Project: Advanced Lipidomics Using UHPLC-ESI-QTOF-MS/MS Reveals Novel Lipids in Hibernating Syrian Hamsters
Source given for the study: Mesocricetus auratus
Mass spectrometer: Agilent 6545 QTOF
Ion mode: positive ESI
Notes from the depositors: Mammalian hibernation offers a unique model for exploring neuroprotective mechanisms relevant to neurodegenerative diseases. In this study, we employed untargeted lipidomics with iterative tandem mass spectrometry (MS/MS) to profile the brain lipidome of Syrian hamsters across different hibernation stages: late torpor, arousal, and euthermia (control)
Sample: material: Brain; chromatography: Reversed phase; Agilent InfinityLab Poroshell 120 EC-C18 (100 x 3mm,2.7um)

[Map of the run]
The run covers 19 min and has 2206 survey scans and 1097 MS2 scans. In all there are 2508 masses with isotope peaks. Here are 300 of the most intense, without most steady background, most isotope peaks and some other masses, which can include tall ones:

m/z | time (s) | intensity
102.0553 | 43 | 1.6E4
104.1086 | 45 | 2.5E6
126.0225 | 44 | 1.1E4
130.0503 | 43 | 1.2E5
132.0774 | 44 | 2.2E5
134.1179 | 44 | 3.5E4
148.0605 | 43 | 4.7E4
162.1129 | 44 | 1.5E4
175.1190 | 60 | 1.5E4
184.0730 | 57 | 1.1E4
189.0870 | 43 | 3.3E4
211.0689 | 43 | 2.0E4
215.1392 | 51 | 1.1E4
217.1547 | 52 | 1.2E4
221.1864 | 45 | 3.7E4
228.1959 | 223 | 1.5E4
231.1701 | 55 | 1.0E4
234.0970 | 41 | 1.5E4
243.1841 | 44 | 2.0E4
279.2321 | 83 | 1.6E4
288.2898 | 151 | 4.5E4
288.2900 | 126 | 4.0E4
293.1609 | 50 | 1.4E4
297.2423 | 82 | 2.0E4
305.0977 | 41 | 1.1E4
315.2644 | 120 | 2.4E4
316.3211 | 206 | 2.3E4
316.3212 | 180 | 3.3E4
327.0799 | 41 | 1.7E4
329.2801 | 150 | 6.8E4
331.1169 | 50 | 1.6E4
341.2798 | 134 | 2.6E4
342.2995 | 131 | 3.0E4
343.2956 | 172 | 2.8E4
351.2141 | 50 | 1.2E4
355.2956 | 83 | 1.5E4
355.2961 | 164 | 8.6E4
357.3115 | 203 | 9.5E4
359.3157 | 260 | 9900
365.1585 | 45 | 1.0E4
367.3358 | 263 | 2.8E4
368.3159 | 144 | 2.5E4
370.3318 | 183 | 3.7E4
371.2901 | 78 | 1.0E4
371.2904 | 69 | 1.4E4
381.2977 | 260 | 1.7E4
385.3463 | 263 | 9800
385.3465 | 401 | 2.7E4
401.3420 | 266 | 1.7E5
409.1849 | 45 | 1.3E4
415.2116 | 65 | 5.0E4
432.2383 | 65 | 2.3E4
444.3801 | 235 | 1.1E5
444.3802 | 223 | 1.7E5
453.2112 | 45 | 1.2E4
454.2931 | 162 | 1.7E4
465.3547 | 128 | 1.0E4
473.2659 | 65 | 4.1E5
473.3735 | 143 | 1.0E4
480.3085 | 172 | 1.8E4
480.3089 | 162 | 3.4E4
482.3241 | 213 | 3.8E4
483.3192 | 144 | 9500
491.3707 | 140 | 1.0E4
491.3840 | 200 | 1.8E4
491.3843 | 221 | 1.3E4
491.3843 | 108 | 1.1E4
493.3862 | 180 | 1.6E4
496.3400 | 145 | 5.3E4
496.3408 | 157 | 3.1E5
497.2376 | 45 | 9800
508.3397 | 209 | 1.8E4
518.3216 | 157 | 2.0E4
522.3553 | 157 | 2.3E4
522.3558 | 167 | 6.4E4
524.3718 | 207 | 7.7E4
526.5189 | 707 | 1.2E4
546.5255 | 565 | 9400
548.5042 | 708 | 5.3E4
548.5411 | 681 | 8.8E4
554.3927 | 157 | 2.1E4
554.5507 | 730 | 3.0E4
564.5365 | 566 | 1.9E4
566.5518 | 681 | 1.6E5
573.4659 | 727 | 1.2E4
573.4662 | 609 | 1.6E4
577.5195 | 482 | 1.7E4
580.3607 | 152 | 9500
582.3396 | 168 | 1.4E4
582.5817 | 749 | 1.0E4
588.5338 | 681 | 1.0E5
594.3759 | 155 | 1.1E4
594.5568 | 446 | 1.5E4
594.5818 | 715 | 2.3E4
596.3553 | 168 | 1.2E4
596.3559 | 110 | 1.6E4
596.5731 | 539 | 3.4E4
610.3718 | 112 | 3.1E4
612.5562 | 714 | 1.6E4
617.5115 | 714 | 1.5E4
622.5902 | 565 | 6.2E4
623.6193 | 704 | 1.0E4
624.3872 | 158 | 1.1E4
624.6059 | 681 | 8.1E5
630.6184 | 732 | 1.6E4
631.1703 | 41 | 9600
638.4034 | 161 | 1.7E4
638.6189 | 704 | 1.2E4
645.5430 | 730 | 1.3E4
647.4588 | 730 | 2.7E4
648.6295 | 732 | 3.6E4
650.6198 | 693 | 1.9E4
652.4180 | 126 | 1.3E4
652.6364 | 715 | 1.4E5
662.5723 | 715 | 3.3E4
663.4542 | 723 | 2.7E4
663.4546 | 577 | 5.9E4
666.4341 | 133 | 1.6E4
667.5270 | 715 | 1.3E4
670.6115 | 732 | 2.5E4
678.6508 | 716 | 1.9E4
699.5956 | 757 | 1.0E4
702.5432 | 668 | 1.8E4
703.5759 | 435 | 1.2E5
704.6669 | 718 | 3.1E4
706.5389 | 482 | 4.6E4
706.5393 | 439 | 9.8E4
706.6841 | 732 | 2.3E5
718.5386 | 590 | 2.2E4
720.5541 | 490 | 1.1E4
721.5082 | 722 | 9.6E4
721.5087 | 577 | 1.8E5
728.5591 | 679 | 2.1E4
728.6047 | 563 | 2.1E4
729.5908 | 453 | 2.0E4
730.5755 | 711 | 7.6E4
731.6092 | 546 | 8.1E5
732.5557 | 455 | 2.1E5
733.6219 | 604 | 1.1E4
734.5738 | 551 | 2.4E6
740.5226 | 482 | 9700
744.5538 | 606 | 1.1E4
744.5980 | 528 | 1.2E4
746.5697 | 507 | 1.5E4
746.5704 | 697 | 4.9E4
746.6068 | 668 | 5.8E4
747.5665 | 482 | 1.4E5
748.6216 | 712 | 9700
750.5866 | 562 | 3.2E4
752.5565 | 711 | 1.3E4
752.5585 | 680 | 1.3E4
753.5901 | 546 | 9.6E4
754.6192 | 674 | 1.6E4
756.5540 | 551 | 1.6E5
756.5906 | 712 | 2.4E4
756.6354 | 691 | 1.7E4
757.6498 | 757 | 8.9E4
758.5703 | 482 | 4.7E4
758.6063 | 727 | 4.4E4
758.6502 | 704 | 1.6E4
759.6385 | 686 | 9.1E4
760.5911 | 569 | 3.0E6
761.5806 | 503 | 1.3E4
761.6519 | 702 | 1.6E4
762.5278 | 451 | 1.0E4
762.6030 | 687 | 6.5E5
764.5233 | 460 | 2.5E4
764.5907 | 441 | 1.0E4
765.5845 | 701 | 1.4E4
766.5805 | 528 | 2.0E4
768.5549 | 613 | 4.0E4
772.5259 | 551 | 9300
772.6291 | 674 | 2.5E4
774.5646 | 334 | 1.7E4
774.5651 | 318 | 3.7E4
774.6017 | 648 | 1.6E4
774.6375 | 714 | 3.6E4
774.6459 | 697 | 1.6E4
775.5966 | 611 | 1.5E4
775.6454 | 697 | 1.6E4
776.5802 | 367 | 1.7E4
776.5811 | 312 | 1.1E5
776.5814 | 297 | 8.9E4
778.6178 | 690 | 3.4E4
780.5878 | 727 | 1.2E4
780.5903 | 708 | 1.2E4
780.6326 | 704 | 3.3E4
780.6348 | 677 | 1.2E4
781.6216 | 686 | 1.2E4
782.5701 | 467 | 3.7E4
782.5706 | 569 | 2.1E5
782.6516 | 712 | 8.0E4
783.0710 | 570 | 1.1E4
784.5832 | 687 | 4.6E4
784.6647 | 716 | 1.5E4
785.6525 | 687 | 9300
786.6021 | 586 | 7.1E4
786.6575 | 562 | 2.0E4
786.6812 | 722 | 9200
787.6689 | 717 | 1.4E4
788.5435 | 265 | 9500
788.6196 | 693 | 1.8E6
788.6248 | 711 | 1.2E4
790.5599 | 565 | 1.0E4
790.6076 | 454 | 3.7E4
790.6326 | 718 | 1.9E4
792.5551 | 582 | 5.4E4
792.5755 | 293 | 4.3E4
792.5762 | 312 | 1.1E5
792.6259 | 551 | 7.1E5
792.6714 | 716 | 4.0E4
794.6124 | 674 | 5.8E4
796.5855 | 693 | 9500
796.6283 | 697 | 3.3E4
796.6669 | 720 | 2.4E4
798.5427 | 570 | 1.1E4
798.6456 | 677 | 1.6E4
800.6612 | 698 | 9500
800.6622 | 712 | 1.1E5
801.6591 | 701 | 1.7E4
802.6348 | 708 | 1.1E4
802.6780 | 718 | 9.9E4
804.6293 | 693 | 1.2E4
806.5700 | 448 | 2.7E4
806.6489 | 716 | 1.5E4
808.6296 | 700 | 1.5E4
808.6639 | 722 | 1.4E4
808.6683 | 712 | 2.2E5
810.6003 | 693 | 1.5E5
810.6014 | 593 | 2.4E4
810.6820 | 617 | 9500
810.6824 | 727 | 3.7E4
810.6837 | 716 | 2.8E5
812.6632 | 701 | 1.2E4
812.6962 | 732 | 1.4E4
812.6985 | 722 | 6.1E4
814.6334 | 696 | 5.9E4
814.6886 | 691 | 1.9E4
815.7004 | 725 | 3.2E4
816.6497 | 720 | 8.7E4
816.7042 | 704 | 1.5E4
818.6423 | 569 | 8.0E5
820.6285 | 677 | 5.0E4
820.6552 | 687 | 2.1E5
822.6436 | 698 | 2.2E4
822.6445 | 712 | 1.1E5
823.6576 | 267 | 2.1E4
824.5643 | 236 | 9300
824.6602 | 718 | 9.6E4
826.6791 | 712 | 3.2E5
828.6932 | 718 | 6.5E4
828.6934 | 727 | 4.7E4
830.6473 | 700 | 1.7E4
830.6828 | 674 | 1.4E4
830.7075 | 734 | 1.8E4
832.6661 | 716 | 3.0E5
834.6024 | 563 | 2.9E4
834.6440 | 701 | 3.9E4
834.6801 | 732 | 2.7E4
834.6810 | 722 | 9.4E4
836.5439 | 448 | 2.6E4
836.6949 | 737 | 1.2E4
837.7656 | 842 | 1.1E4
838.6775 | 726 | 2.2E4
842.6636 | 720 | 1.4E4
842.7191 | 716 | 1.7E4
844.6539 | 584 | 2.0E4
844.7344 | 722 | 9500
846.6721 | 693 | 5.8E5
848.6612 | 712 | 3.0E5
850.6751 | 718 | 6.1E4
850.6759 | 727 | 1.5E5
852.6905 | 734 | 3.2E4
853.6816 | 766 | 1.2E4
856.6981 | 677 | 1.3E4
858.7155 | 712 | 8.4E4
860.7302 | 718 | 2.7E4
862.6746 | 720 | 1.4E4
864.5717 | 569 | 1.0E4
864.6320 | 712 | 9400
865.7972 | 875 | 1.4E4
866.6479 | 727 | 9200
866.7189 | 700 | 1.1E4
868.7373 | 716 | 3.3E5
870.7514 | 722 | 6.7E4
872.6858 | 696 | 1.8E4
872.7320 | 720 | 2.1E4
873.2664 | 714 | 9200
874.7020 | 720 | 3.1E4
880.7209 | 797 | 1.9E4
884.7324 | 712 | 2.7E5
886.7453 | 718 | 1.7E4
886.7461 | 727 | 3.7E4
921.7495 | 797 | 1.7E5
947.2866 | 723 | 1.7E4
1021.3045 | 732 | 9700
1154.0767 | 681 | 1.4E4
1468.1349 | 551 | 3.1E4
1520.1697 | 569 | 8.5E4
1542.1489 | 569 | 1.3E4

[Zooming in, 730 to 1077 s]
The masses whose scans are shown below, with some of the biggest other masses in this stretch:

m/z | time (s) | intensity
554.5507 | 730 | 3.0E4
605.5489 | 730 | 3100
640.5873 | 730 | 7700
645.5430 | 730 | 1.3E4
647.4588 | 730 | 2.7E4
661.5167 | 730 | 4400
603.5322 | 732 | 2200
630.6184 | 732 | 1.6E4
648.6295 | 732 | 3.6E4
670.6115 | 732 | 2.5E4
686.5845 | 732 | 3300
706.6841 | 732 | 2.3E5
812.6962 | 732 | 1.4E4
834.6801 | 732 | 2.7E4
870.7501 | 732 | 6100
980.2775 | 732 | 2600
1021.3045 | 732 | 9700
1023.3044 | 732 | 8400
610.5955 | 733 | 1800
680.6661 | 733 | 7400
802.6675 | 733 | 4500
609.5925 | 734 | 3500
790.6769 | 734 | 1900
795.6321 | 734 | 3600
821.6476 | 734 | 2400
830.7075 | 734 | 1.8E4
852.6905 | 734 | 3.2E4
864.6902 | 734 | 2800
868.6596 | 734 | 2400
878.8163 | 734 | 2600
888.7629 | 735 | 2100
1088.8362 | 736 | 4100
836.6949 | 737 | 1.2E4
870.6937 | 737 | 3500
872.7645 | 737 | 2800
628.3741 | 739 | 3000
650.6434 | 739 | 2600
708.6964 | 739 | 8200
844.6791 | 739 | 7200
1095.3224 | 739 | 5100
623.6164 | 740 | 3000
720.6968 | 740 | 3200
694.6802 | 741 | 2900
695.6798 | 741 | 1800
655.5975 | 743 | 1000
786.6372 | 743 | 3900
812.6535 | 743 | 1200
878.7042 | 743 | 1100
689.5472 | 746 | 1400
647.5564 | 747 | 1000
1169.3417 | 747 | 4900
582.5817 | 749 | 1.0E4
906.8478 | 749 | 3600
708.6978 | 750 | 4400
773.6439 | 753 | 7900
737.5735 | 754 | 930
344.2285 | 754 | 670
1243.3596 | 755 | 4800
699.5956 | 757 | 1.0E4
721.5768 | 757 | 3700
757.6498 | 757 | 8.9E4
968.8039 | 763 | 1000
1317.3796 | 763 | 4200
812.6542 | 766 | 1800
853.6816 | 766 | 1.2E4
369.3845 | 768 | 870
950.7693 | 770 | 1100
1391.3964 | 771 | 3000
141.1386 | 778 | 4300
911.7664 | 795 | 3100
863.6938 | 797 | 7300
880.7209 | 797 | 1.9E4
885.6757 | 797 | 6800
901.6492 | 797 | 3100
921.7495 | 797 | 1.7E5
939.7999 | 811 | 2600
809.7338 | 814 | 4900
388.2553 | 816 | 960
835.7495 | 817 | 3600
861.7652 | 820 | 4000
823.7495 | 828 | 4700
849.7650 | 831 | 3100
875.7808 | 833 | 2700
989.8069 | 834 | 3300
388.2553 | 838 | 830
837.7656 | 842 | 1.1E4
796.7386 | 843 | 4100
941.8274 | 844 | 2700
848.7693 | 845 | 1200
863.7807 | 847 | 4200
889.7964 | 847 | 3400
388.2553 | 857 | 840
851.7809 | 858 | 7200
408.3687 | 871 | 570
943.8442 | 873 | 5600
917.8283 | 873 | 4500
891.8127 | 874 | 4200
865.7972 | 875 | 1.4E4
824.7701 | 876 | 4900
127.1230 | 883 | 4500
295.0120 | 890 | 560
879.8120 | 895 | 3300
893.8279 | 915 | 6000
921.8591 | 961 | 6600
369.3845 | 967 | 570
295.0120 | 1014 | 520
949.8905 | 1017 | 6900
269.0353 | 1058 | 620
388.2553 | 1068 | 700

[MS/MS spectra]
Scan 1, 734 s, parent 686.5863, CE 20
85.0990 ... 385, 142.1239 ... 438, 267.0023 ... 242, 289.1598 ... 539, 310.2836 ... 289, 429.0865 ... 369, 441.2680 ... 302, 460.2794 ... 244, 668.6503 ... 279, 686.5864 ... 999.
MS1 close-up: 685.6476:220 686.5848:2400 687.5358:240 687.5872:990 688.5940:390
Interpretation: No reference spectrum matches. No formula scored well.

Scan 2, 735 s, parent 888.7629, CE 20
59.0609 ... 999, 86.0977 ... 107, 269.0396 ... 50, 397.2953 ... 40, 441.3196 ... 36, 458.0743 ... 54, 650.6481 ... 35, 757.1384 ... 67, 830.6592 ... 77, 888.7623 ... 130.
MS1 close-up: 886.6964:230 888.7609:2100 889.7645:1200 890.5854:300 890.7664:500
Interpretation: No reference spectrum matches. No formula scored well. Fragments with one fitting formula: 86.0977 C5H12N+, 59.0609 C2H7N2+.

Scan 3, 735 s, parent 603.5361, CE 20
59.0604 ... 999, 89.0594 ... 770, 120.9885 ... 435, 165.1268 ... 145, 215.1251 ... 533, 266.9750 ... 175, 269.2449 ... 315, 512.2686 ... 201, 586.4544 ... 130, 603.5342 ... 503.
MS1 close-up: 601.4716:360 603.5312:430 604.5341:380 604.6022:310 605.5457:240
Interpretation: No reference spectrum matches. No formula scored well. Fragments with one fitting formula: 89.0594 C4H9O2+, 59.0604 C2H7N2+.

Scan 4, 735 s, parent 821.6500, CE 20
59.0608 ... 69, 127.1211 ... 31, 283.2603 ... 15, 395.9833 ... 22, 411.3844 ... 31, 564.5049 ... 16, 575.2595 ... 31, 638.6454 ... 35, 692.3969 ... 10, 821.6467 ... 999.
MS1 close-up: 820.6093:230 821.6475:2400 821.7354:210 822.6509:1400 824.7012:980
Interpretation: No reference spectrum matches. No formula scored well. Fragments with one fitting formula: 127.1211 C7H15N2+, 59.0608 C2H7N2+.

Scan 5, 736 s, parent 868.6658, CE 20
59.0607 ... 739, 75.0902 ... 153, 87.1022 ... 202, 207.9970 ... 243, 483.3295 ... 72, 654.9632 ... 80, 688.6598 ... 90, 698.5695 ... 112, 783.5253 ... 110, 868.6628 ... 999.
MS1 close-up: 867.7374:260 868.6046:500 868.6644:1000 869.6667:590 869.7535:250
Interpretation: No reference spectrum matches. No formula scored well. Fragments with one fitting formula: 75.0902 C3H11N2+, 59.0607 C2H7N2+.

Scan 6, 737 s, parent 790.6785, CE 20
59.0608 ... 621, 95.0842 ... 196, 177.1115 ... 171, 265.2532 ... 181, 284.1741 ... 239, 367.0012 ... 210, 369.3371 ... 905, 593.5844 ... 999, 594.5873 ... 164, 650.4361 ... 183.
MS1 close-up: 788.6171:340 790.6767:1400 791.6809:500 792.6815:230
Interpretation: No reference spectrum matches. No formula scored well. Fragments with one fitting formula: 59.0608 C2H7N2+.

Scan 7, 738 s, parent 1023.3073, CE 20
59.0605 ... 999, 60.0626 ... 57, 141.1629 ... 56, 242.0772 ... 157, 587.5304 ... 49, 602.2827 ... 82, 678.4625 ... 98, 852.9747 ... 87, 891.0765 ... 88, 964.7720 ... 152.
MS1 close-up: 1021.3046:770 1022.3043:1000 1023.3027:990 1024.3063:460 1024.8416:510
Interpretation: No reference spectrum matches. No formula scored well. Fragments with one fitting formula: 141.1629 C10H21+, 59.0605 C2H7N2+.

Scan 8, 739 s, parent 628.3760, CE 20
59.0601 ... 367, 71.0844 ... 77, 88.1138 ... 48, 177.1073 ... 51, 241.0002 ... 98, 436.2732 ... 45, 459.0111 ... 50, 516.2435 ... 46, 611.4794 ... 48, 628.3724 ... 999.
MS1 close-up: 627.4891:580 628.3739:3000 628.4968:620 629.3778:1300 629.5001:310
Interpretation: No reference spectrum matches. No formula scored well. Fragments with one fitting formula: 88.1138 C5H14N+, 71.0844 C5H11+, 59.0601 C2H7N2+.

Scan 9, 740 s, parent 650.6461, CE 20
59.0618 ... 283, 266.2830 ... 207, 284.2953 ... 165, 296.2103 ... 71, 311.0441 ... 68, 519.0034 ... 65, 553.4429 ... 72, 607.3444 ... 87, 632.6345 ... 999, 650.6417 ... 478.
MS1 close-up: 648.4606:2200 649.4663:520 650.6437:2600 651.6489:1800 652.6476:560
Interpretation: Likely the lipid Cer 42:1;O2 (C42H83NO3, [M+H]+).
Peaks: 266.2830 C18H36N+; 284.2953 C18H38NO+; 632.6345 C42H82NO2+; 650.6417 C42H84NO3+ (precursor)

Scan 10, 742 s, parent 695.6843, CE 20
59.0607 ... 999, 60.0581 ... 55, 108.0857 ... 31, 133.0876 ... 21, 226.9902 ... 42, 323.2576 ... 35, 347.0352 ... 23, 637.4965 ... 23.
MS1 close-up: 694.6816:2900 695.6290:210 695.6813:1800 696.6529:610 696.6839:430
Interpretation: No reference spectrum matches. Ranked ion formulas (unconfirmed): C47H87N2O+ 0.31. Fragments with one fitting formula: 59.0607 C2H7N2+.

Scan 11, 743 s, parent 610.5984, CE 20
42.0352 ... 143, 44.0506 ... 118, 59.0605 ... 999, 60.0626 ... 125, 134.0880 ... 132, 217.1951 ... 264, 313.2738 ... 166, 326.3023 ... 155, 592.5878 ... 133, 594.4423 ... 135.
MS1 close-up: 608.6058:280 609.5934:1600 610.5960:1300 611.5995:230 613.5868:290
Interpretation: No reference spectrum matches. No formula scored well. Mass differences fit H2O to 592.5878. Fragments with one fitting formula: 59.0605 C2H7N2+, 44.0506 C2H6N+, 42.0352 C2H4N+.

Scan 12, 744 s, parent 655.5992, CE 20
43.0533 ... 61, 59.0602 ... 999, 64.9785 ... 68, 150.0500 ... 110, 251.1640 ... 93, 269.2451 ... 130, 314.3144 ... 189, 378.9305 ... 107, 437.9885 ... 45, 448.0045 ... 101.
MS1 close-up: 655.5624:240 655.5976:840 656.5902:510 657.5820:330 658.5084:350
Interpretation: Composition C42H80NaO3+; not identified further. Another ion of the same compound would help confirm this. Much of the strong signal is not assigned to this ion.

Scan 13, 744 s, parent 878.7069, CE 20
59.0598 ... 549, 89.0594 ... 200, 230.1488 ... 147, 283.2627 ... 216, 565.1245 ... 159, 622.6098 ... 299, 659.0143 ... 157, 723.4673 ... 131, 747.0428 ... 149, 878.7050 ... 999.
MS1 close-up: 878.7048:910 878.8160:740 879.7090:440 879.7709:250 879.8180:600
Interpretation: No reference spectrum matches. No formula scored well. Fragments with one fitting formula: 89.0594 C4H9O2+, 59.0598 C2H7N2+.

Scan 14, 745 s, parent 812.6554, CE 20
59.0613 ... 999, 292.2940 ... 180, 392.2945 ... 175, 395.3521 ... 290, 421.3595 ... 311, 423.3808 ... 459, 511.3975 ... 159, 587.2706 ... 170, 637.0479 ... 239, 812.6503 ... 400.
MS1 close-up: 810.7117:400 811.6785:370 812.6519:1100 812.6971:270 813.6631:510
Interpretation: Ion formula probably C47H91NO7P+.

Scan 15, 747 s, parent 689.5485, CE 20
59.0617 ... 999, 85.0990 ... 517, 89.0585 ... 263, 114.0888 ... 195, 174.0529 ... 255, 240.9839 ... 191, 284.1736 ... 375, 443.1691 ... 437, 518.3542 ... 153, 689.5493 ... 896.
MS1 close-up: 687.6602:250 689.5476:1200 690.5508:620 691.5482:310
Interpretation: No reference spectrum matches. No formula scored well. Fragments with one fitting formula: 89.0585 C4H9O2+, 59.0617 C2H7N2+.

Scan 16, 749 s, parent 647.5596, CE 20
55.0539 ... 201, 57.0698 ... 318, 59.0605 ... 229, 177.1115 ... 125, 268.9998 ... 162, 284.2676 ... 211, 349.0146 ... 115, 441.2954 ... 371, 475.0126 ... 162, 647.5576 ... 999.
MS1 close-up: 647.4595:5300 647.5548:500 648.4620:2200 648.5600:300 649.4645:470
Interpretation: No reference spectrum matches. No formula scored well. Fragments with one fitting formula: 59.0605 C2H7N2+, 57.0698 C4H9+, 55.0539 C4H7+. The spectrum may be mixed.

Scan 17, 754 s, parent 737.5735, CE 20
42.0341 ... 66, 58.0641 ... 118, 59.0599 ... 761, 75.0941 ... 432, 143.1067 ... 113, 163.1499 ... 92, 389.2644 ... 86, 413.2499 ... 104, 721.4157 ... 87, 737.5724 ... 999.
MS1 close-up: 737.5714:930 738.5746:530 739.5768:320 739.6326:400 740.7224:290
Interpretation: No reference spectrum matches. No formula scored well. Fragments with one fitting formula: 59.0599 C2H7N2+, 58.0641 C3H8N+, 42.0341 C2H4N+.

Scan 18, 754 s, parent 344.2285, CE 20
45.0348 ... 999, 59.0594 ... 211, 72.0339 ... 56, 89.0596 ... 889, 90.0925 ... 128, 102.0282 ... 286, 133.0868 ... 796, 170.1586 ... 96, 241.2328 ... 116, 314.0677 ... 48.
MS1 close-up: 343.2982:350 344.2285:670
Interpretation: Likely heptaethylene glycol, OCCOCCOCCOCCOCCOCCOCCO or a close isomer (C14H30O8, [M+NH4]+). Likely class: Organooxygen compounds.
Candidates for C14H30O8 [M+NH4]+, with the chance of each: heptaethylene glycol, OCCOCCOCCOCCOCCOCCOCCO, p=43%; other, p=57%
Peaks: 45.0348 C2H5O+; 89.0596 C4H9O2+; 133.0868 C6H13O3+

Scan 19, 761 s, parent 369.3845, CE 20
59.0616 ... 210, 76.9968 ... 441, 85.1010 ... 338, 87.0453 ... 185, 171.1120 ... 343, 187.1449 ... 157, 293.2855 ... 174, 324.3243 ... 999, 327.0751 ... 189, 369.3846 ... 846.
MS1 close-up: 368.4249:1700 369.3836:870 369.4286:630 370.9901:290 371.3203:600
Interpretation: Ion formula probably C23H49N2O+.

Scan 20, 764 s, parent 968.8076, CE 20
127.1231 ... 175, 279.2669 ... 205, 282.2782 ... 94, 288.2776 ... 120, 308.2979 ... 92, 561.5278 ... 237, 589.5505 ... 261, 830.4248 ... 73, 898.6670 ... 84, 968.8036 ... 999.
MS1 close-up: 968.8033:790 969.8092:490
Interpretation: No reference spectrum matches. No formula scored well. Fragments with one fitting formula: 127.1231 C7H15N2+.

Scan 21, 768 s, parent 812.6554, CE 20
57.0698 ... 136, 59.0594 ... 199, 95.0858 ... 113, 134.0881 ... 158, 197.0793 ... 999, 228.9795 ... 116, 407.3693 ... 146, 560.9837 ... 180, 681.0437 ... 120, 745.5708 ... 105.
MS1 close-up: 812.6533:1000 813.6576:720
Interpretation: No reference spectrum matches. No formula scored well. Fragments with one fitting formula: 59.0594 C2H7N2+, 57.0698 C4H9+.

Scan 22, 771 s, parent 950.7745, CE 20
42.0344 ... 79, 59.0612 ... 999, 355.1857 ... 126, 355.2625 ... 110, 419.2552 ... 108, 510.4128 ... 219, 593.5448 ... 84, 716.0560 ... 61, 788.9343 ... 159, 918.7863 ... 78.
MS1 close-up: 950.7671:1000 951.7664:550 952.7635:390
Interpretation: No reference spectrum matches. No formula scored well. Fragments with one fitting formula: 59.0612 C2H7N2+, 42.0344 C2H4N+.

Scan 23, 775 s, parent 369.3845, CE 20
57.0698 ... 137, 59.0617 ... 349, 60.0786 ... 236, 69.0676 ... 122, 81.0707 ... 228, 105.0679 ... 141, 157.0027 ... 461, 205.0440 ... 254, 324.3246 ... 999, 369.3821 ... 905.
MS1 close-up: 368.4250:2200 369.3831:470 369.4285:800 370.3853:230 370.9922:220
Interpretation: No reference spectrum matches. No formula scored well. Mass differences fit C2H7N to 324.3246. Fragments with one fitting formula: 81.0707 C6H9+, 59.0617 C2H7N2+, 57.0698 C4H9+. The spectrum may be mixed.

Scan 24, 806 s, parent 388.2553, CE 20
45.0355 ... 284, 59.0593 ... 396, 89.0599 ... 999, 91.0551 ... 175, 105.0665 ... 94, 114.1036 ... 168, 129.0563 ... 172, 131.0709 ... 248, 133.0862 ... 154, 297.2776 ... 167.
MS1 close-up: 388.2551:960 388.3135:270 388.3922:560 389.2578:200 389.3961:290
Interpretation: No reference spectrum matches. No formula scored well. Fragments with one fitting formula: 89.0599 C4H9O2+, 59.0593 C2H7N2+.

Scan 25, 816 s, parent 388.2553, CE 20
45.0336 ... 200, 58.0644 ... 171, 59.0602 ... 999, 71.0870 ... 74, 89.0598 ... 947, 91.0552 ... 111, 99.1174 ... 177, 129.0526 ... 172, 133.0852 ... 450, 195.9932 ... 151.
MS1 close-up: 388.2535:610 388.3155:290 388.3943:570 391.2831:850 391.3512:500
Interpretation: Ion formula probably C16H38NO9+. The call may need more than this one scan. The spectrum may be mixed.
Candidates for C16H34O9 [M+NH4]+, with the chance of each: Octaethylene glycol, OCCOCCOCCOCCOCCOCCOCCOCCO, p=29%; other, p=71%
Peaks: 45.0336 C2H5O+; 71.0870 C5H11+; 89.0598 C4H9O2+; 91.0552 C7H7+; 99.1174 C7H15+; 129.0526 C6H9O3+; 133.0852 C6H13O3+

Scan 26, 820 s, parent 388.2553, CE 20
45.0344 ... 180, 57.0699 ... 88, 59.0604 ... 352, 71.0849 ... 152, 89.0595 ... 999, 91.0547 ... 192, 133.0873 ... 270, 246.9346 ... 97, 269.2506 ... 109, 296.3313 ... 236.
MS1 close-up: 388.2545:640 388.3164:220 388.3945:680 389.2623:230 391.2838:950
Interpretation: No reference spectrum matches. No formula scored well. Fragments with one fitting formula: 89.0595 C4H9O2+, 71.0849 C5H11+, 59.0604 C2H7N2+, 57.0699 C4H9+, 45.0344 C2H5O+. The spectrum may be mixed.

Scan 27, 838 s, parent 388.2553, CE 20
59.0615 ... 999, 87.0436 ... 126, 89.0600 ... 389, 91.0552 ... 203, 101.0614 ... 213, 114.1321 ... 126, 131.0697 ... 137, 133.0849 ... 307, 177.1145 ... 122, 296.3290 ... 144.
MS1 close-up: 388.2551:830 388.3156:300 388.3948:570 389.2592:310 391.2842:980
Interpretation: Ion formula probably C16H38NO9+. The call may need more than this one scan. The spectrum may be mixed.

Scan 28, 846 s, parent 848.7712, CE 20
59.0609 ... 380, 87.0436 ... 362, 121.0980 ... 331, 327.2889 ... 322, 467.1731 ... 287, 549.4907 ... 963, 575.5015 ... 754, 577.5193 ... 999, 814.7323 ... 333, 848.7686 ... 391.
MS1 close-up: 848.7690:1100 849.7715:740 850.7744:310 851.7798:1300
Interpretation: Composition C53H102NO6+; not identified further. Likely class: Glycerolipids.
Peaks: 87.0436 C4H7O2+; 327.2889 C20H39O3+; 549.4907 C35H65O4+; 575.5015 C37H67O4+; 577.5193 C37H69O4+; 814.7323 C52H96NO5+; 848.7686 C53H102NO6+ (precursor)

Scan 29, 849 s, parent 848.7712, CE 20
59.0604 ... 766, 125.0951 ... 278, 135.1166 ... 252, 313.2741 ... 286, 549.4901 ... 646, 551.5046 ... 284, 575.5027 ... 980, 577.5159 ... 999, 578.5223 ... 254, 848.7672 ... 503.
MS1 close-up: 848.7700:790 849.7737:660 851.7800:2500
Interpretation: Composition C53H102NO6+; not identified further. Likely class: Glycerolipids.
Peaks: 125.0951 C8H13O+; 135.1166 C10H15+; 313.2741 C19H37O3+; 549.4901 C35H65O4+; 551.5046 C35H67O4+; 575.5027 C37H67O4+; 577.5159 C37H69O4+; 848.7672 C53H102NO6+ (precursor)

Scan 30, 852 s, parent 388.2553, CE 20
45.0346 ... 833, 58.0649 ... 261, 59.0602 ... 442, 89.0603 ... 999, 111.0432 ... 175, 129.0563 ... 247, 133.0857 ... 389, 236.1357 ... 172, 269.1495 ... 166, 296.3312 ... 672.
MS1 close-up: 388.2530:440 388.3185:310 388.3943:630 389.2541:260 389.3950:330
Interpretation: Ion formula probably C16H38NO9+. This scan alone may not settle the call. The spectrum may be mixed.
Peaks: 45.0346 C2H5O+; 89.0603 C4H9O2+; 111.0432 C6H7O2+; 133.0857 C6H13O3+

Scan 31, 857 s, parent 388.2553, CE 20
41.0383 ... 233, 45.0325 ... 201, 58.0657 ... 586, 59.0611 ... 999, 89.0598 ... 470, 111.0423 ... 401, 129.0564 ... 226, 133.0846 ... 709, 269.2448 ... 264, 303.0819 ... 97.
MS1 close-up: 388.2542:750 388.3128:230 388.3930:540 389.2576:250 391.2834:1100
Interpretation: Ion formula probably C16H38NO9+. This scan alone may not settle the call. The spectrum may be mixed.
Peaks: 41.0383 C3H5+; 45.0325 C2H5O+; 89.0598 C4H9O2+; 111.0423 C6H7O2+; 133.0846 C6H13O3+

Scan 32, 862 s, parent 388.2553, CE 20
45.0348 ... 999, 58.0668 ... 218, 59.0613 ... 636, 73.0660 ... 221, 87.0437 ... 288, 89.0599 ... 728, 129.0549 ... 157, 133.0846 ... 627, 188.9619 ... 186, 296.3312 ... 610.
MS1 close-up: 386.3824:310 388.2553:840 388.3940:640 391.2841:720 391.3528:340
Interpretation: Ion formula probably C16H38NO9+.
Peaks: 45.0348 C2H5O+; 73.0660 C4H9O+; 87.0437 C4H7O2+; 89.0599 C4H9O2+; 129.0549 C6H9O3+; 133.0846 C6H13O3+

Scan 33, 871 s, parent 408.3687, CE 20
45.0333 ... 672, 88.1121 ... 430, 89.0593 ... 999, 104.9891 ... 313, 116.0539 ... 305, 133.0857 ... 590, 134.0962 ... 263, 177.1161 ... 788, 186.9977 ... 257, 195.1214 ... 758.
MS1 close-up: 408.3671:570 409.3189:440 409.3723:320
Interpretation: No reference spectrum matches. No formula scored well. Fragments with one fitting formula: 89.0593 C4H9O2+, 88.1121 C5H14N+, 45.0333 C2H5O+.

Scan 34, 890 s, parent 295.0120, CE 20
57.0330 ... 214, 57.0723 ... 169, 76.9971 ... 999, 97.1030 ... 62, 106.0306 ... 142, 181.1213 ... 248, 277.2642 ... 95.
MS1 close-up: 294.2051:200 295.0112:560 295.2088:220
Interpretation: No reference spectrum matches. Ranked ion formulas (unconfirmed): C12H8ClN2O5+ 0.11; C11H8N2O6P+ 0.10. Fragments with one fitting formula: 57.0330 C3H5O+.

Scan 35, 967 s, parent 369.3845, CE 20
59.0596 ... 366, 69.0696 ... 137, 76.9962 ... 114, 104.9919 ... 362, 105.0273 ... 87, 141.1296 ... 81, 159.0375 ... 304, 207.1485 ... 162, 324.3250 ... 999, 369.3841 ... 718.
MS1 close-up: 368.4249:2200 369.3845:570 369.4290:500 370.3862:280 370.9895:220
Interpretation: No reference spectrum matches. No formula scored well. Mass differences fit C2H7N to 324.3250. Fragments with one fitting formula: 69.0696 C5H9+, 59.0596 C2H7N2+.

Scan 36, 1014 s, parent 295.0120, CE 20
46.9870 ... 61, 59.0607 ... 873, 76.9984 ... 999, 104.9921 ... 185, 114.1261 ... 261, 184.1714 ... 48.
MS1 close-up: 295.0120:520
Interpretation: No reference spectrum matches. Ranked ion formulas (unconfirmed): C11H8N2O6P+ 0.12. Fragments with one fitting formula: 59.0607 C2H7N2+.

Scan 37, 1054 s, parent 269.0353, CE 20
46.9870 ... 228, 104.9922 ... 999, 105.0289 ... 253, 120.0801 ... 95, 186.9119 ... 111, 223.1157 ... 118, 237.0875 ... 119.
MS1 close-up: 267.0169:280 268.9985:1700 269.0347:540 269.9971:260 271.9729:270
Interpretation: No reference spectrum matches. Ranked ion formulas (unconfirmed): C8H11ClFN2O5+ 0.15. The spectrum may be mixed.

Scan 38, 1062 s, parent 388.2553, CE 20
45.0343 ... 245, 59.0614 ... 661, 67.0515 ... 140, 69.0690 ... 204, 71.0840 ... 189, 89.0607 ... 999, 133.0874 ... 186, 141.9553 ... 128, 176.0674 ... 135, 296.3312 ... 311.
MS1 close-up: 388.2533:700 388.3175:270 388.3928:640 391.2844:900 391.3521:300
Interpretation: Ion formula probably C16H38NO9+. The call may need more than this one scan. The spectrum may be mixed.
Candidates for C16H34O9 [M+NH4]+, with the chance of each: Octaethylene glycol, OCCOCCOCCOCCOCCOCCOCCOCCO, p=34%; other, p=66%
Peaks: 45.0343 C2H5O+; 69.0690 C5H9+; 71.0840 C5H11+; 89.0607 C4H9O2+; 133.0874 C6H13O3+

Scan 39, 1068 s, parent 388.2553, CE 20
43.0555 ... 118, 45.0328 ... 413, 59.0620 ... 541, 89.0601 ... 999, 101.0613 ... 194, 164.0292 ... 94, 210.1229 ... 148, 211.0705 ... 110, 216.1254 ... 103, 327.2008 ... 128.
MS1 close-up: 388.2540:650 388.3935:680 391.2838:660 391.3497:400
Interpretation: [M+NH4]+ of C16H34O9, probably Octaethylene glycol, OCCOCCOCCOCCOCCOCCOCCOCCO. The spectrum may be mixed.
Peaks: 43.0555 C3H7+; 45.0328 C2H5O+; 89.0601 C4H9O2+; 101.0613 C5H9O2+; 327.2008 C14H31O8+

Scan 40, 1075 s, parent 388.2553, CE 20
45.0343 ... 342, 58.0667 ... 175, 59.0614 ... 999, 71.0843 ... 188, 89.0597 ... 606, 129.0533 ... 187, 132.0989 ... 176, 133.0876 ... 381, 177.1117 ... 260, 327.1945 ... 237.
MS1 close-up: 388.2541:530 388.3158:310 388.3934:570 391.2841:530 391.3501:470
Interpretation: Ion formula probably C16H38NO9+. The call may need more than this one scan. The spectrum may be mixed.
Peaks: 45.0343 C2H5O+; 71.0843 C5H11+; 89.0597 C4H9O2+; 129.0533 C6H9O3+; 177.1117 C8H17O4+

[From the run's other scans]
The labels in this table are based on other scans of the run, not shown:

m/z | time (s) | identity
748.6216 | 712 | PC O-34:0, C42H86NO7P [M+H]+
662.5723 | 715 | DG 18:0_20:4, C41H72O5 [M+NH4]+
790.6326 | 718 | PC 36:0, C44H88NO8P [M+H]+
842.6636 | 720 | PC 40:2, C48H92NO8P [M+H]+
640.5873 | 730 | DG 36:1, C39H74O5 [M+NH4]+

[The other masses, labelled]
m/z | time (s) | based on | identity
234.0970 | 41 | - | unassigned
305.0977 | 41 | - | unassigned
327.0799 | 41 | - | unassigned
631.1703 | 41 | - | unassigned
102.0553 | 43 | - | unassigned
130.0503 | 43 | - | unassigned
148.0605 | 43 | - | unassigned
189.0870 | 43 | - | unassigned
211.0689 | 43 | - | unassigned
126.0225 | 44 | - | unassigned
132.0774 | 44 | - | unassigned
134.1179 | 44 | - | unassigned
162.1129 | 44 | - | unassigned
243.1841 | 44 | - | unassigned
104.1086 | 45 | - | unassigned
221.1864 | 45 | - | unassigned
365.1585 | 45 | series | probably an ethoxylated polymer, one of a series with steps of C2H4O
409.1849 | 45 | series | probably an ethoxylated polymer, one of a series with steps of C2H4O
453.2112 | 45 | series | probably an ethoxylated polymer, one of a series with steps of C2H4O
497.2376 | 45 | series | probably an ethoxylated polymer, one of a series with steps of C2H4O
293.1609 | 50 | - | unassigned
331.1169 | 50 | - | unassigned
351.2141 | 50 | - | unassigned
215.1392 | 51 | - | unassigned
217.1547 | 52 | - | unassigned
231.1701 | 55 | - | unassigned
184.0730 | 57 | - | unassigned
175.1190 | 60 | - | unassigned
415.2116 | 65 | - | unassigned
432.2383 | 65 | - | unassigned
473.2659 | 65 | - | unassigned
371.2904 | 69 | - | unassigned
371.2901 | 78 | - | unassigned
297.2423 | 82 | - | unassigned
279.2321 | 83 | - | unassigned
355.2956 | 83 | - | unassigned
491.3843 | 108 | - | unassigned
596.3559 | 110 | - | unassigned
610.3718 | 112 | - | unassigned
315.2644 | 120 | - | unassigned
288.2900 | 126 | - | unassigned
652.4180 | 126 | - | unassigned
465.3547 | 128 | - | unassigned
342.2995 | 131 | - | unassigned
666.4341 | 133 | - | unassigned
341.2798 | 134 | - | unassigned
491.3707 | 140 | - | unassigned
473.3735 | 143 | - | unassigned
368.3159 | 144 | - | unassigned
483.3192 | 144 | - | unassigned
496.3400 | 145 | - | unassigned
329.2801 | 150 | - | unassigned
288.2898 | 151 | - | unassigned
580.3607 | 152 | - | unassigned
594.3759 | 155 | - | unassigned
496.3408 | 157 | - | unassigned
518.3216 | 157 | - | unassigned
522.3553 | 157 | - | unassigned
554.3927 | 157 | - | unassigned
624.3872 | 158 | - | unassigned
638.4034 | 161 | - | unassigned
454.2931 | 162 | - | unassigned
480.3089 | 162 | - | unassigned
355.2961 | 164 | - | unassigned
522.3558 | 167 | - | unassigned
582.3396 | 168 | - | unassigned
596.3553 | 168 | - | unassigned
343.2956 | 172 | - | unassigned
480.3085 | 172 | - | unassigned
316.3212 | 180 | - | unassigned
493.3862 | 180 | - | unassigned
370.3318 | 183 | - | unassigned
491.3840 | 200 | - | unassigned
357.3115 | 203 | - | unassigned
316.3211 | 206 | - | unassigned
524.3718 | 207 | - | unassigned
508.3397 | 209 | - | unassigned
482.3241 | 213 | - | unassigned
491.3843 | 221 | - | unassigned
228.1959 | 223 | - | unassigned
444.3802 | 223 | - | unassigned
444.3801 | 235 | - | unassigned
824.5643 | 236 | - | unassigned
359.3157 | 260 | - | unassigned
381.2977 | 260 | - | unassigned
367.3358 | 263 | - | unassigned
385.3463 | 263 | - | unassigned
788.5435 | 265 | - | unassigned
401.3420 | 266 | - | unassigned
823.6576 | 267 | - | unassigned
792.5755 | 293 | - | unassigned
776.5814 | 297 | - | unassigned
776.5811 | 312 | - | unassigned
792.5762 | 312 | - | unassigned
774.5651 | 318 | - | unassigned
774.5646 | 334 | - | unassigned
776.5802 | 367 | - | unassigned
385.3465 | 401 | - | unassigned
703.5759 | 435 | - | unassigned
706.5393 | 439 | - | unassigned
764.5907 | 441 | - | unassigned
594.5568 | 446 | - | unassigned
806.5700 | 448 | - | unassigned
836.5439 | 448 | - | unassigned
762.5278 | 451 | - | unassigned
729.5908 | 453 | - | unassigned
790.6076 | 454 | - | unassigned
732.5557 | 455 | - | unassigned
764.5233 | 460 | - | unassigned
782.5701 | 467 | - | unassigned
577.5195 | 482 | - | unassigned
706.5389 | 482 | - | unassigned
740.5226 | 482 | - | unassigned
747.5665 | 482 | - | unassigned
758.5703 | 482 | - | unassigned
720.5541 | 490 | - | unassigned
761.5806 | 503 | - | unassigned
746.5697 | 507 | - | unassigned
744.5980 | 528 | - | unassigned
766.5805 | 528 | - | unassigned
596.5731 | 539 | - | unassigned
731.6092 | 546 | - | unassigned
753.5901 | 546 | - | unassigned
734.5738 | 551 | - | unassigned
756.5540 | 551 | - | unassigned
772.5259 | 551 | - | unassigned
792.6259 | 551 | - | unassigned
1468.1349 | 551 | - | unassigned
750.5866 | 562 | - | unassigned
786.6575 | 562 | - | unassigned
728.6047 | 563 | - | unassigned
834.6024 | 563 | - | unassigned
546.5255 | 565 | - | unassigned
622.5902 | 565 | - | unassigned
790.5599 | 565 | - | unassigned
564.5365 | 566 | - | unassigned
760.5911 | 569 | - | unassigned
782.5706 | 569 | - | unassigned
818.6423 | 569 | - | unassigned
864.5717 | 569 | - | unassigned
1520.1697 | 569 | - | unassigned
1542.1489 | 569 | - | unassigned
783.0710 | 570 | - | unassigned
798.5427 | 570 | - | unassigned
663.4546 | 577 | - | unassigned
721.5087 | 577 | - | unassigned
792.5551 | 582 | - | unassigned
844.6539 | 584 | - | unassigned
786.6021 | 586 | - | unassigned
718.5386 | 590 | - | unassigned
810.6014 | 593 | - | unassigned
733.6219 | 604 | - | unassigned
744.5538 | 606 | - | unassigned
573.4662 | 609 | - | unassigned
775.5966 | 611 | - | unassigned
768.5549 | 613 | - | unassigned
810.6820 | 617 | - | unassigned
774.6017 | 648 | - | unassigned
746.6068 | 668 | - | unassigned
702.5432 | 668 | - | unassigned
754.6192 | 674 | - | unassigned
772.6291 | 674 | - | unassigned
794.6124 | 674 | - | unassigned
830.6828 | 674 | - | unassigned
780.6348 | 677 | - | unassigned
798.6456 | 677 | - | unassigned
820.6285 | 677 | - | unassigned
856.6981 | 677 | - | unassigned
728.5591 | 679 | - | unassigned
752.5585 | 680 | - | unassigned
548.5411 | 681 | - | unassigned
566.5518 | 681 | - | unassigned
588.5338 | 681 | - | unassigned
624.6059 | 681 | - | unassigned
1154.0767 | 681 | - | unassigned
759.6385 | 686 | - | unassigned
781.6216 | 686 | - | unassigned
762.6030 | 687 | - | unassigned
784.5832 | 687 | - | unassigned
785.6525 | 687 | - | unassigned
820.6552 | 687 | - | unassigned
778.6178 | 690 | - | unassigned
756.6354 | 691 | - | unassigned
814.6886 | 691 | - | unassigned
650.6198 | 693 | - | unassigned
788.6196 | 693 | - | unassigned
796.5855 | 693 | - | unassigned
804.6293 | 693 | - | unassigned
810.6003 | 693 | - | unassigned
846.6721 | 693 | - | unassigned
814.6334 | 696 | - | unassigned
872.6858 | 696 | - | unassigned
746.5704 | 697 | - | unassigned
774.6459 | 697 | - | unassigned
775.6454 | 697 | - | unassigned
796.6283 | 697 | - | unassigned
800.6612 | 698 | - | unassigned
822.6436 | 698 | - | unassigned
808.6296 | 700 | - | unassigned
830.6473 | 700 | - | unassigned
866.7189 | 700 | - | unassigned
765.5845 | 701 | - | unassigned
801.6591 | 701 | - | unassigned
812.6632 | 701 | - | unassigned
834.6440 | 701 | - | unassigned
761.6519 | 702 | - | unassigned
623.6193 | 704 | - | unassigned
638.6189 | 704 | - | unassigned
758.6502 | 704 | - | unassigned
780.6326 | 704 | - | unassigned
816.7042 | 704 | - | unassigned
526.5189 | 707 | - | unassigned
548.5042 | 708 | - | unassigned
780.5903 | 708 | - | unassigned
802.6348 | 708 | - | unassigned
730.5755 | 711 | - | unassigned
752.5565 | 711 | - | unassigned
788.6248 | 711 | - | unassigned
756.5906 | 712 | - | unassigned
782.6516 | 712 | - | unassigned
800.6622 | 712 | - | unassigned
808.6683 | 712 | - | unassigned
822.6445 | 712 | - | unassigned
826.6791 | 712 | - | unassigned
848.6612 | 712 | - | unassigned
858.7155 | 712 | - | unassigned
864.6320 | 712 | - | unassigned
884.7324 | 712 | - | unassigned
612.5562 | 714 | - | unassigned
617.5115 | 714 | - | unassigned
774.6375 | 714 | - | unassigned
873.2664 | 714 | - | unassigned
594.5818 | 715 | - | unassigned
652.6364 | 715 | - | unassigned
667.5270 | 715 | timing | probably [M+Na]+ of the molecule that gives 662.5723 (DG 18:0_20:4)
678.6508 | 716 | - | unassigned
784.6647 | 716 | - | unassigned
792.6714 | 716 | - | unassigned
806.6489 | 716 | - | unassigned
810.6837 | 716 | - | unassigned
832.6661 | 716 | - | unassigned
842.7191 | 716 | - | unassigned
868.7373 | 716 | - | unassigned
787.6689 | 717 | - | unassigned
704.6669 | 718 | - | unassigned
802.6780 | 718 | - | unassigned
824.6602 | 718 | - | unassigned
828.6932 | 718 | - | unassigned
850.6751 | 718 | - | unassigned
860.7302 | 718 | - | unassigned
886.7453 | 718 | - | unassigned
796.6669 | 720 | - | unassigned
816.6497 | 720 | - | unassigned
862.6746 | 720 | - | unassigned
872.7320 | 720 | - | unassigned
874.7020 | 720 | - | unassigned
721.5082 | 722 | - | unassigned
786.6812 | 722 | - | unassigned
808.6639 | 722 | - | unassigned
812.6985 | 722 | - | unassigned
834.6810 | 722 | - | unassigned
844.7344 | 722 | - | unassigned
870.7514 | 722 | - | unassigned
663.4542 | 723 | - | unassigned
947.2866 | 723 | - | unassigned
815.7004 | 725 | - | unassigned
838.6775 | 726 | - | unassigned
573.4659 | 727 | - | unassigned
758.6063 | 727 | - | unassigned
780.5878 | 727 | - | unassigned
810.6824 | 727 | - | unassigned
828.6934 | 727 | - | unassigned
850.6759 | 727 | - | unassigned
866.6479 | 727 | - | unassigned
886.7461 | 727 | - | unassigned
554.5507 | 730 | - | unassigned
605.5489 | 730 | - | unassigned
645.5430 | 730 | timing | probably [M+Na]+ of the molecule that gives 640.5873 (DG 36:1)
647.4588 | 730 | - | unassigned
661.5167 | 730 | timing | probably [M+K]+ of the molecule that gives 640.5873 (DG 36:1)
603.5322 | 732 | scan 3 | unassigned
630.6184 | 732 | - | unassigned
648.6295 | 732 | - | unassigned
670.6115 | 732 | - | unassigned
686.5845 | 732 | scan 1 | unassigned
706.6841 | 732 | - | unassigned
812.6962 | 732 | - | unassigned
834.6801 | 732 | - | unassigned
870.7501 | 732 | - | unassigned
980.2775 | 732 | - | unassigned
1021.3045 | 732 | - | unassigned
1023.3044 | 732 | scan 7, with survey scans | probably an isotope peak of 1021.3045
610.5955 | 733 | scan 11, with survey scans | probably an isotope peak of 609.5925
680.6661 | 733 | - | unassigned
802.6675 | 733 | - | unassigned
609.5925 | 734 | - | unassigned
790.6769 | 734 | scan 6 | unassigned
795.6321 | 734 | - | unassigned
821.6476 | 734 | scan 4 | unassigned
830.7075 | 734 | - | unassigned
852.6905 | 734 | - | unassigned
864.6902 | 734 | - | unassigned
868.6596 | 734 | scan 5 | unassigned
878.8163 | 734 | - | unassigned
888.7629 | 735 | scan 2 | unassigned
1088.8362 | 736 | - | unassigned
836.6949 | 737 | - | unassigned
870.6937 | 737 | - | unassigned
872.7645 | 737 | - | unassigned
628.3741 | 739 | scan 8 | unassigned
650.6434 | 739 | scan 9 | likely Cer 42:1;O2, C42H83NO3 [M+H]+
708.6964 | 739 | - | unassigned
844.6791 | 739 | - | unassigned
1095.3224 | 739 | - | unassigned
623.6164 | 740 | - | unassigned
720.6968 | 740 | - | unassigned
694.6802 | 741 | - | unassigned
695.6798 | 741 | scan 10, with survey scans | probably an isotope peak of 694.6802
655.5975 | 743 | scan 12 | probably C42H80NaO3+ (the spectrum may be mixed)
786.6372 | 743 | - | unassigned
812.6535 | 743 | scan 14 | tentatively C47H91NO7P+
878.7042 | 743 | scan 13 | unassigned
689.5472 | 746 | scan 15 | unassigned
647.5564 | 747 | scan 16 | unassigned
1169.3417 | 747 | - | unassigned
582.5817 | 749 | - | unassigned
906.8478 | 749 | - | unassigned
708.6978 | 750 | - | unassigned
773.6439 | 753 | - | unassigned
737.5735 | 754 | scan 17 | unassigned
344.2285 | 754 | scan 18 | likely heptaethylene glycol or an isomer, C14H30O8 [M+NH4]+, usually a lab contaminant
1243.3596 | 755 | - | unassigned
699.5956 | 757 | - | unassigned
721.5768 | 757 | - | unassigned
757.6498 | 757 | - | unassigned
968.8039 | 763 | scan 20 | unassigned
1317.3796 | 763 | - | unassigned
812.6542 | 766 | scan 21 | unassigned
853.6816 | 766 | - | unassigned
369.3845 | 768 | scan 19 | tentatively C23H49N2O+
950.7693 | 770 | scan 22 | unassigned
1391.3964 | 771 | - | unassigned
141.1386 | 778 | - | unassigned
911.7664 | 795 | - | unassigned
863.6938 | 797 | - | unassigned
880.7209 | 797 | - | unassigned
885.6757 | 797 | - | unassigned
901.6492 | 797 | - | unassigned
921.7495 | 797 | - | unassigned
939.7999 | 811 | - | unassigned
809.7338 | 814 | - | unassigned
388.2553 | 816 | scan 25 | tentatively C16H38NO9+ (the spectrum may be mixed)
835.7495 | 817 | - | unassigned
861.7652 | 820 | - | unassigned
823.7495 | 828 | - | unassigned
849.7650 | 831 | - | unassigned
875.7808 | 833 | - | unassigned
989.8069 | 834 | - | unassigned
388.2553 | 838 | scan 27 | tentatively C16H38NO9+ (the spectrum may be mixed)
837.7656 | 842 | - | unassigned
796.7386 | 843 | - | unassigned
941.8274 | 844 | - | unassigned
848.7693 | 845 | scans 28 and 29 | C53H102NO6+
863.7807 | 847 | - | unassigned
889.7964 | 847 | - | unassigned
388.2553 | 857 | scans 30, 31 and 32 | tentatively C16H38NO9+ (the spectrum may be mixed)
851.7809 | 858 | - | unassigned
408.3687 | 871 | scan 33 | unassigned
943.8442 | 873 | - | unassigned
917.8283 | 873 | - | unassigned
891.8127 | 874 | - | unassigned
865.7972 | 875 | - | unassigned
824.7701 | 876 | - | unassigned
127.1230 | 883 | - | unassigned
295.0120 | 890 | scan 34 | unassigned
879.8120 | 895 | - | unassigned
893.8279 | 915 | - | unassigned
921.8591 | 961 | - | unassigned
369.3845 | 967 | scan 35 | unassigned
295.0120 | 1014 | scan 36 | unassigned
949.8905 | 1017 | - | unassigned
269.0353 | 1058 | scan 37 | unassigned
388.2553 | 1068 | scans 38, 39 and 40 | likely Octaethylene glycol, C16H34O9 [M+NH4]+ (the spectrum may be mixed), usually a lab contaminant

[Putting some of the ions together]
- At 715 s, 2 masses probably come from one molecule, DG 18:0_20:4 (C41H72O5): 662.5723 [M+NH4]+ and 667.5270 [M+Na]+.
- At 730 s, 3 masses probably come from one molecule, DG 36:1 (C39H74O5): 640.5873 [M+NH4]+, 645.5430 [M+Na]+ and 661.5167 [M+K]+.